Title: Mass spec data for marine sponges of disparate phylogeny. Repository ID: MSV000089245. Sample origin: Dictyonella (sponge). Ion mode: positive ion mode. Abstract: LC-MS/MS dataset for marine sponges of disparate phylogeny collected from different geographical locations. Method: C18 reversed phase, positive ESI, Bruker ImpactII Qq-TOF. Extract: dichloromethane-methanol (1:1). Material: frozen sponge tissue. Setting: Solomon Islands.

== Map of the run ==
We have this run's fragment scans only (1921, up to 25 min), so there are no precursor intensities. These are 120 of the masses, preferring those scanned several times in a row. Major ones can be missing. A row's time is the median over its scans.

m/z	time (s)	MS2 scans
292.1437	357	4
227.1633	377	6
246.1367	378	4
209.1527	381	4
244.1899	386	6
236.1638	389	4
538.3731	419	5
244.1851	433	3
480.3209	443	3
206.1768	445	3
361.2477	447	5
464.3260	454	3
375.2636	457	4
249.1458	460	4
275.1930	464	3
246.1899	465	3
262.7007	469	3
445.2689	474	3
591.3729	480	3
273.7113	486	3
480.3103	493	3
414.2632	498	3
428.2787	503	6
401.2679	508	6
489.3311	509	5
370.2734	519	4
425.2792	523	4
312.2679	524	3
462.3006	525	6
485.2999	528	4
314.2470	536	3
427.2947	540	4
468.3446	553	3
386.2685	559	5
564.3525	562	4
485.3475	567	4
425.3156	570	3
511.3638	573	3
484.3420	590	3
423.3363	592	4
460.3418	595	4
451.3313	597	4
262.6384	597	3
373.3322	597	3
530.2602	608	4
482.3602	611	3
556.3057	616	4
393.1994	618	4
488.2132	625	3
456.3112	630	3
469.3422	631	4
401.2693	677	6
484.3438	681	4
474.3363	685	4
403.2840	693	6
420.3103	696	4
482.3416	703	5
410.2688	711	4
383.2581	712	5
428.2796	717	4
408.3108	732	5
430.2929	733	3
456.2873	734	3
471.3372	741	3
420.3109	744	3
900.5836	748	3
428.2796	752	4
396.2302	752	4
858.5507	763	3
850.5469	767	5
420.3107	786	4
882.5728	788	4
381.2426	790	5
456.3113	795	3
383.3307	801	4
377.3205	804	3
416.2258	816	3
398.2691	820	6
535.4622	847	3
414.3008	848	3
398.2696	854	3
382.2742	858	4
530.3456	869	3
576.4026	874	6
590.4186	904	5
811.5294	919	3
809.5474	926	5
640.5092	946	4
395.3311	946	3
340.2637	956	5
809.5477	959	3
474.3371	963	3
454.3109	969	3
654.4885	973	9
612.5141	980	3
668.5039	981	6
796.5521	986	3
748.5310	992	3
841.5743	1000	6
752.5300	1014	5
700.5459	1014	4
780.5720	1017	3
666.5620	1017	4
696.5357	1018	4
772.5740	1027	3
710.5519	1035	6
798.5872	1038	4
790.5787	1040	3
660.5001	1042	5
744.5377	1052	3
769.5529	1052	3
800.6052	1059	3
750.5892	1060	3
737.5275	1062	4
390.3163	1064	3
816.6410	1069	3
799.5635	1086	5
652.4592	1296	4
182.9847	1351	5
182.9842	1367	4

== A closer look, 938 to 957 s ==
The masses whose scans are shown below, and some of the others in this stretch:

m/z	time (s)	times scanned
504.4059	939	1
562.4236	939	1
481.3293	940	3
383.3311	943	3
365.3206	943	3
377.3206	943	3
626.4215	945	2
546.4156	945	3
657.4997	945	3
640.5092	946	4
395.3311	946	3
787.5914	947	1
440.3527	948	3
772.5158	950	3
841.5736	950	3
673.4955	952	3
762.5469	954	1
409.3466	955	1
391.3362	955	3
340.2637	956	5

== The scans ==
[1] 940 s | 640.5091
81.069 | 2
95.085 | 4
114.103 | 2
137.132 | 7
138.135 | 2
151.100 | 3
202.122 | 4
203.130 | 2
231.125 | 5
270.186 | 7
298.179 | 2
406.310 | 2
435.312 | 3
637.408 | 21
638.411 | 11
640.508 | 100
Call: Fragments with one fitting formula: 95.085 C7H11+, 81.069 C6H9+.

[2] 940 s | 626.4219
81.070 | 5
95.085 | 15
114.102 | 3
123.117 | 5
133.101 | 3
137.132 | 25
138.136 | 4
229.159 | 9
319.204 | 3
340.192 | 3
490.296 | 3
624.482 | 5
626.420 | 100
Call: Fragments with one fitting formula: 133.101 C10H13+, 95.085 C7H11+, 81.070 C6H9+. Formula candidates: C41H56NO4+ 0.16.

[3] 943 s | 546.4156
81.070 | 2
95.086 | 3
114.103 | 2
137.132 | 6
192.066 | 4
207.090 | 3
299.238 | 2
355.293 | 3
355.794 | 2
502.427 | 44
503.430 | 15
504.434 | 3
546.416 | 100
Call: Losses from the precursor: CO2 to 502.427. Fragments with one fitting formula: 95.086 C7H11+.

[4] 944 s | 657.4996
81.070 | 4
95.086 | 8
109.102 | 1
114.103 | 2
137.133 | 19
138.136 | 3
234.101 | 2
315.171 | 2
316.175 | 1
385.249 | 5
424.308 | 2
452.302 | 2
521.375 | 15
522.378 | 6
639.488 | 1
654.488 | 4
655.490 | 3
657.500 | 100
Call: Formula candidates: C43H65N2O3+ 0.59. The first would be C43H64N2O3 as [M+H]+. Assuming C43H65N2O3+: assigned product ions: 639.488 C43H63N2O2+, 521.375 C33H49N2O3+, 385.249 C23H33N2O3+, 315.171 C18H23N2O3+, 109.102 C8H13+, 95.086 C7H11+, 81.070 C6H9+.

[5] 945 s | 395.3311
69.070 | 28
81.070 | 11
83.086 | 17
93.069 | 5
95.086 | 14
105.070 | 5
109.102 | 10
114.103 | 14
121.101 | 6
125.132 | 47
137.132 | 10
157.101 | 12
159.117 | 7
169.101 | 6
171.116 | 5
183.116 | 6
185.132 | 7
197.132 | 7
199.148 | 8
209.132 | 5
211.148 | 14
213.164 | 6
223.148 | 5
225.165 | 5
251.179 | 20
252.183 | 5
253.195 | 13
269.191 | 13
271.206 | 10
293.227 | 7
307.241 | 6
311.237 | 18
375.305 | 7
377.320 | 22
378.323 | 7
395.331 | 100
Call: Ion formula C28H43O+; adduct and structure open.
Assigned peaks:
- 69.070 C5H9+
- 81.070 C6H9+
- 83.086 C6H11+
- 93.069 C7H9+
- 95.086 C7H11+
- 105.070 C8H9+
- 109.102 C8H13+
- 125.132 C9H17+
- 157.101 C12H13+
- 159.117 C12H15+
- 169.101 C13H13+
- 171.116 C13H15+
- 183.116 C14H15+
- 185.132 C14H17+
- 197.132 C15H17+ (C13H26O lost)
- 199.148 C15H19+ (C13H24O lost)
- 209.132 C16H17+ (C12H26O lost)
- 211.148 C16H19+ (C12H24O lost)
- 213.164 C16H21+ (C12H22O lost)
- 223.148 C17H19+ (C11H24O lost)
- 225.165 C17H21+ (C11H22O lost)
- 251.179 C19H23+ (C9H20O lost)
- 253.195 C19H25+ (C9H18O lost)
- 269.191 C19H25O+ (C9H18 lost)
- 271.206 C19H27O+ (C9H16 lost)
- 293.227 C22H29+ (C6H14O lost)
- 307.241 C23H31+ (C5H12O lost)
- 311.237 C22H31O+ (C6H12 lost)
- 377.320 C28H41+ (H2O lost)
- 395.331 precursor

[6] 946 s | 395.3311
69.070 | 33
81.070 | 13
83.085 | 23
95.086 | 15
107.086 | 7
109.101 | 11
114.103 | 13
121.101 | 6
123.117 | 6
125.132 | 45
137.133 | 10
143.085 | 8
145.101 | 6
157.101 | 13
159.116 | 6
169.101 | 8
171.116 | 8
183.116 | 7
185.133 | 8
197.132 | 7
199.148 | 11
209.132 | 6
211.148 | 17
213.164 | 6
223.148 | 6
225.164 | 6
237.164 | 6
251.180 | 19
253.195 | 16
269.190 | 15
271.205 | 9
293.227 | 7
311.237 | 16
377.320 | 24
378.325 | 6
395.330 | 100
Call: Ion formula C28H43O+; adduct and structure open.
Possible structures (probability):
- CC(C)C(C)C=CC(C)C1CCC2C3=CC=C4CC(O)C=CC4(C)C3CCC21C as [M+H]+ (0.12)
- Cerevisterol, CC(C)C(C)C=CC(C)C1CCC2C3=CC(O)C4(O)CC(O)CCC4(C)C3CCC21C as [M+H-2H2O]+ (0.08)
- CC(C)=C(C)C=CC(C)C1CCC2C3=CC=C4CC(O)CCC4(C)C3CCC21C as [M+H]+ (0.05)
- CC(C=CC(C)C1CCC2C3=CC=C4CCCCC4(C)C3=CCC21C)C(C)CO as [M+H]+ (0.05)
- CC(C)C(C)C=CC(C)C1CC=C2C3=C(CCC21C)C1(C)CCC(O)CC1=CC3 as [M+H]+ (0.04)
- other (0.66)
Assigned peaks:
- 69.070 C5H9+
- 81.070 C6H9+
- 83.085 C6H11+
- 95.086 C7H11+
- 107.086 C8H11+
- 109.101 C8H13+
- 125.132 C9H17+
- 143.085 C11H11+
- 145.101 C11H13+
- 157.101 C12H13+
- 159.116 C12H15+
- 169.101 C13H13+
- 171.116 C13H15+
- 183.116 C14H15+
- 185.133 C14H17+
- 197.132 C15H17+ (C13H26O lost)
- 199.148 C15H19+ (C13H24O lost)
- 209.132 C16H17+ (C12H26O lost)
- 211.148 C16H19+ (C12H24O lost)
- 213.164 C16H21+ (C12H22O lost)
- 223.148 C17H19+ (C11H24O lost)
- 225.164 C17H21+ (C11H22O lost)
- 237.164 C18H21+ (C10H22O lost)
- 251.180 C19H23+ (C9H20O lost)
- 253.195 C19H25+ (C9H18O lost)
- 269.190 C19H25O+ (C9H18 lost)
- 271.205 C19H27O+ (C9H16 lost)
- 293.227 C22H29+ (C6H14O lost)
- 311.237 C22H31O+ (C6H12 lost)
- 377.320 C28H41+ (H2O lost)
- 395.330 precursor

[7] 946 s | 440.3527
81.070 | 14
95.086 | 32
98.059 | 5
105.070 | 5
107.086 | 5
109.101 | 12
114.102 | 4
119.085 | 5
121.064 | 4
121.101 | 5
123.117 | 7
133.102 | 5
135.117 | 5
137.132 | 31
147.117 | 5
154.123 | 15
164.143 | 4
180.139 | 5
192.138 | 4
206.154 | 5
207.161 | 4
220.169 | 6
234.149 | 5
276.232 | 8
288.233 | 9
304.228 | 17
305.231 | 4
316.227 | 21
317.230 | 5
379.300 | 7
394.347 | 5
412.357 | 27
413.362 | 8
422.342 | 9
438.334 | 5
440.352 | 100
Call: Ion formula C29H46NO2+; adduct and structure open.
Assigned peaks:
- 81.070 C6H9+
- 95.086 C7H11+
- 98.059 C5H8NO+
- 105.070 C8H9+
- 107.086 C8H11+
- 109.101 C8H13+
- 119.085 C9H11+
- 121.064 C8H9O+
- 133.102 C10H13+
- 135.117 C10H15+
- 147.117 C11H15+
- 154.123 C9H16NO+
- 164.143 C11H18N+
- 180.139 C11H18NO+
- 192.138 C12H18NO+
- 206.154 C13H20NO+
- 220.169 C14H22NO+
- 234.149 C14H20NO2+
- 276.232 C18H30NO+ (C11H16O lost)
- 288.233 C19H30NO+ (C10H16O lost)
- 304.228 C19H30NO2+ (C10H16 lost)
- 316.227 C20H30NO2+ (C9H16 lost)
- 379.300 C27H39O+ (C2H7NO lost)
- 394.347 C28H44N+ (CH2O2 lost)
- 412.357 C28H46NO+ (CO lost)
- 422.342 C29H44NO+ (H2O lost)
- 440.352 precursor

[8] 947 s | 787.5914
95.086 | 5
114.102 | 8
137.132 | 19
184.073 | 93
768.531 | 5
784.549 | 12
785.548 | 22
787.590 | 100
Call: Fragments with one fitting formula: 95.086 C7H11+.

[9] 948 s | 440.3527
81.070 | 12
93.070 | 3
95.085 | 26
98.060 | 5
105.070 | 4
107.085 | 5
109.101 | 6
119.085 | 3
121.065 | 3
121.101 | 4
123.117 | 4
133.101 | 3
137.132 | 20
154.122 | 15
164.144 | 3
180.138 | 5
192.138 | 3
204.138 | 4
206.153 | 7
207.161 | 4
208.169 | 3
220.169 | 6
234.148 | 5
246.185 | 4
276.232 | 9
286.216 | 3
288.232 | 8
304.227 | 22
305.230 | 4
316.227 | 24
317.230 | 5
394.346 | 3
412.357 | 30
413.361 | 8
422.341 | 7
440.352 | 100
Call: Ion formula C29H46NO2+; adduct and structure open.
Assigned peaks:
- 81.070 C6H9+
- 93.070 C7H9+
- 95.085 C7H11+
- 98.060 C5H8NO+
- 105.070 C8H9+
- 107.085 C8H11+
- 109.101 C8H13+
- 119.085 C9H11+
- 121.065 C8H9O+
- 133.101 C10H13+
- 154.122 C9H16NO+
- 164.144 C11H18N+
- 180.138 C11H18NO+
- 192.138 C12H18NO+
- 204.138 C13H18NO+
- 206.153 C13H20NO+
- 208.169 C13H22NO+
- 220.169 C14H22NO+
- 234.148 C14H20NO2+
- 246.185 C16H24NO+ (C13H22O lost)
- 276.232 C18H30NO+ (C11H16O lost)
- 286.216 C19H28NO+ (C10H18O lost)
- 288.232 C19H30NO+ (C10H16O lost)
- 304.227 C19H30NO2+ (C10H16 lost)
- 316.227 C20H30NO2+ (C9H16 lost)
- 394.346 C28H44N+ (CH2O2 lost)
- 412.357 C28H46NO+ (CO lost)
- 422.341 C29H44NO+ (H2O lost)
- 440.352 precursor

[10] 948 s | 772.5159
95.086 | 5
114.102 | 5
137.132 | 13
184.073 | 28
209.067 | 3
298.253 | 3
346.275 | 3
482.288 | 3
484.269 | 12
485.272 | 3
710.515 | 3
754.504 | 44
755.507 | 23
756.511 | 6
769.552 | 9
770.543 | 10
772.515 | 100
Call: A weak lead: PS 35:3, C41H74NO10P, [M+H]+. A better scan would help confirm this.
Assigned peaks:
- 95.086 C7H11+
- 184.073 C5H15NO4P+
- 298.253 C21H32N+
- 346.275 C22H36NO2+
- 482.288 C22H45NO8P+
- 484.269 C21H43NO9P+
- 754.504 C41H73NO9P+ (H2O lost)
- 772.515 precursor

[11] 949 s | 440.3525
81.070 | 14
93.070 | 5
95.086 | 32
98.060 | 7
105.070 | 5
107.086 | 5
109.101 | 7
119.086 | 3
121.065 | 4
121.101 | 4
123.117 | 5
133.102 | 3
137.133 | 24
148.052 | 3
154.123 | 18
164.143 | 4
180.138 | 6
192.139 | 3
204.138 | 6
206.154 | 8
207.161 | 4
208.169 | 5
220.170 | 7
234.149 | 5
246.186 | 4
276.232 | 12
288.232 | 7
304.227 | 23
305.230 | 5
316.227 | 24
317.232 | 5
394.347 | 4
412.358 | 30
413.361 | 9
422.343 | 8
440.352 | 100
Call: Ion formula C29H46NO2+; adduct and structure open.
Assigned peaks:
- 81.070 C6H9+
- 93.070 C7H9+
- 95.086 C7H11+
- 98.060 C5H8NO+
- 105.070 C8H9+
- 107.086 C8H11+
- 109.101 C8H13+
- 119.086 C9H11+
- 121.065 C8H9O+
- 133.102 C10H13+
- 154.123 C9H16NO+
- 164.143 C11H18N+
- 180.138 C11H18NO+
- 192.139 C12H18NO+
- 204.138 C13H18NO+
- 206.154 C13H20NO+
- 208.169 C13H22NO+
- 220.170 C14H22NO+
- 234.149 C14H20NO2+
- 246.186 C16H24NO+ (C13H22O lost)
- 276.232 C18H30NO+ (C11H16O lost)
- 288.232 C19H30NO+ (C10H16O lost)
- 304.227 C19H30NO2+ (C10H16 lost)
- 316.227 C20H30NO2+ (C9H16 lost)
- 394.347 C28H44N+ (CH2O2 lost)
- 412.358 C28H46NO+ (CO lost)
- 422.343 C29H44NO+ (H2O lost)
- 440.352 precursor

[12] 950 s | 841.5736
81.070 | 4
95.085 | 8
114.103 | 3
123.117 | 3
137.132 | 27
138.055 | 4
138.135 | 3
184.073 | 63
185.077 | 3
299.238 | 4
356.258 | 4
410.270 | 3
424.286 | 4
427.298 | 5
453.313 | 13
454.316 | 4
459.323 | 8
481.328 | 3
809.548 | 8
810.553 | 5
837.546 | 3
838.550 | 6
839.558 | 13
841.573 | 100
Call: Losses from the precursor: CH4O to 809.548. Fragments with one fitting formula: 81.070 C6H9+.

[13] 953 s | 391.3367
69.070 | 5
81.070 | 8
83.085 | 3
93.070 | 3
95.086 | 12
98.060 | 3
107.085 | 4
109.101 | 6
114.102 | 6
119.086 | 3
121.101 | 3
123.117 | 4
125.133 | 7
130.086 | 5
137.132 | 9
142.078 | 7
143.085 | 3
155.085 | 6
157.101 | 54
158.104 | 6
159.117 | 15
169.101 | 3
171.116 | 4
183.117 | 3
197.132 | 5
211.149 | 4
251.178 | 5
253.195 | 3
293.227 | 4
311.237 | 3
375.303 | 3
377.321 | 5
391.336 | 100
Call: Tentative composition C29H43+. Another ion of the same compound would help confirm this.
Assigned peaks:
- 69.070 C5H9+
- 81.070 C6H9+
- 83.085 C6H11+
- 93.070 C7H9+
- 95.086 C7H11+
- 107.085 C8H11+
- 109.101 C8H13+
- 119.086 C9H11+
- 125.133 C9H17+
- 143.085 C11H11+
- 155.085 C12H11+
- 157.101 C12H13+
- 159.117 C12H15+
- 169.101 C13H13+
- 171.116 C13H15+
- 183.117 C14H15+
- 197.132 C15H17+ (C14H26 lost)
- 211.149 C16H19+ (C13H24 lost)
- 251.178 C19H23+ (C10H20 lost)
- 253.195 C19H25+ (C10H18 lost)
- 293.227 C22H29+ (C7H14 lost)
- 375.303 C28H39+ (CH4 lost)
- 377.321 C28H41+ (CH2 lost)
- 391.336 precursor

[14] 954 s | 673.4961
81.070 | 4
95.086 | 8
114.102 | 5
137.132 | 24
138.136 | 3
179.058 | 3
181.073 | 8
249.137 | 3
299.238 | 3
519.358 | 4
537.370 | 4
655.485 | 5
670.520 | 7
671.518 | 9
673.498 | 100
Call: Losses from the precursor: H2O to 655.485. Fragments with one fitting formula: 95.086 C7H11+, 81.070 C6H9+.

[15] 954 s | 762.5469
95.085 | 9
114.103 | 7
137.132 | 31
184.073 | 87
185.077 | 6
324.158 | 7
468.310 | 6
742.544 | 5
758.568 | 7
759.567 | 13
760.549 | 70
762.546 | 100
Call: Lipid: PC O-36:7 (C44H76NO7P, [M+H]+). Only the total of carbons and double bonds is known.
Assigned peaks:
- 95.085 C7H11+
- 184.073 C5H15NO4P+
- 762.546 precursor

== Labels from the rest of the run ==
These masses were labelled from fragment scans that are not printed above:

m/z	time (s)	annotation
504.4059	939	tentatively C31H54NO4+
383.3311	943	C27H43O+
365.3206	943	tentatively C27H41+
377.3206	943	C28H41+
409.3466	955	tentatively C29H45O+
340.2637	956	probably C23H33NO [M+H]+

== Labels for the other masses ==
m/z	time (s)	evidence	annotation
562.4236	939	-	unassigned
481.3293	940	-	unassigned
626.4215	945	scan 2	unassigned
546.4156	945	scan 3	unassigned
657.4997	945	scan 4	unassigned
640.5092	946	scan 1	unassigned
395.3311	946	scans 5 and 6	C28H43O+
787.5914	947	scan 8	unassigned
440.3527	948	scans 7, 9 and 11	C29H46NO2+
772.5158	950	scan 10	tentatively PS 35:3, C41H74NO10P [M+H]+
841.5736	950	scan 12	unassigned
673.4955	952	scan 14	unassigned
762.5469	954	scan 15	PC O-36:7, C44H76NO7P [M+H]+
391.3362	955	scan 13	tentatively C29H43+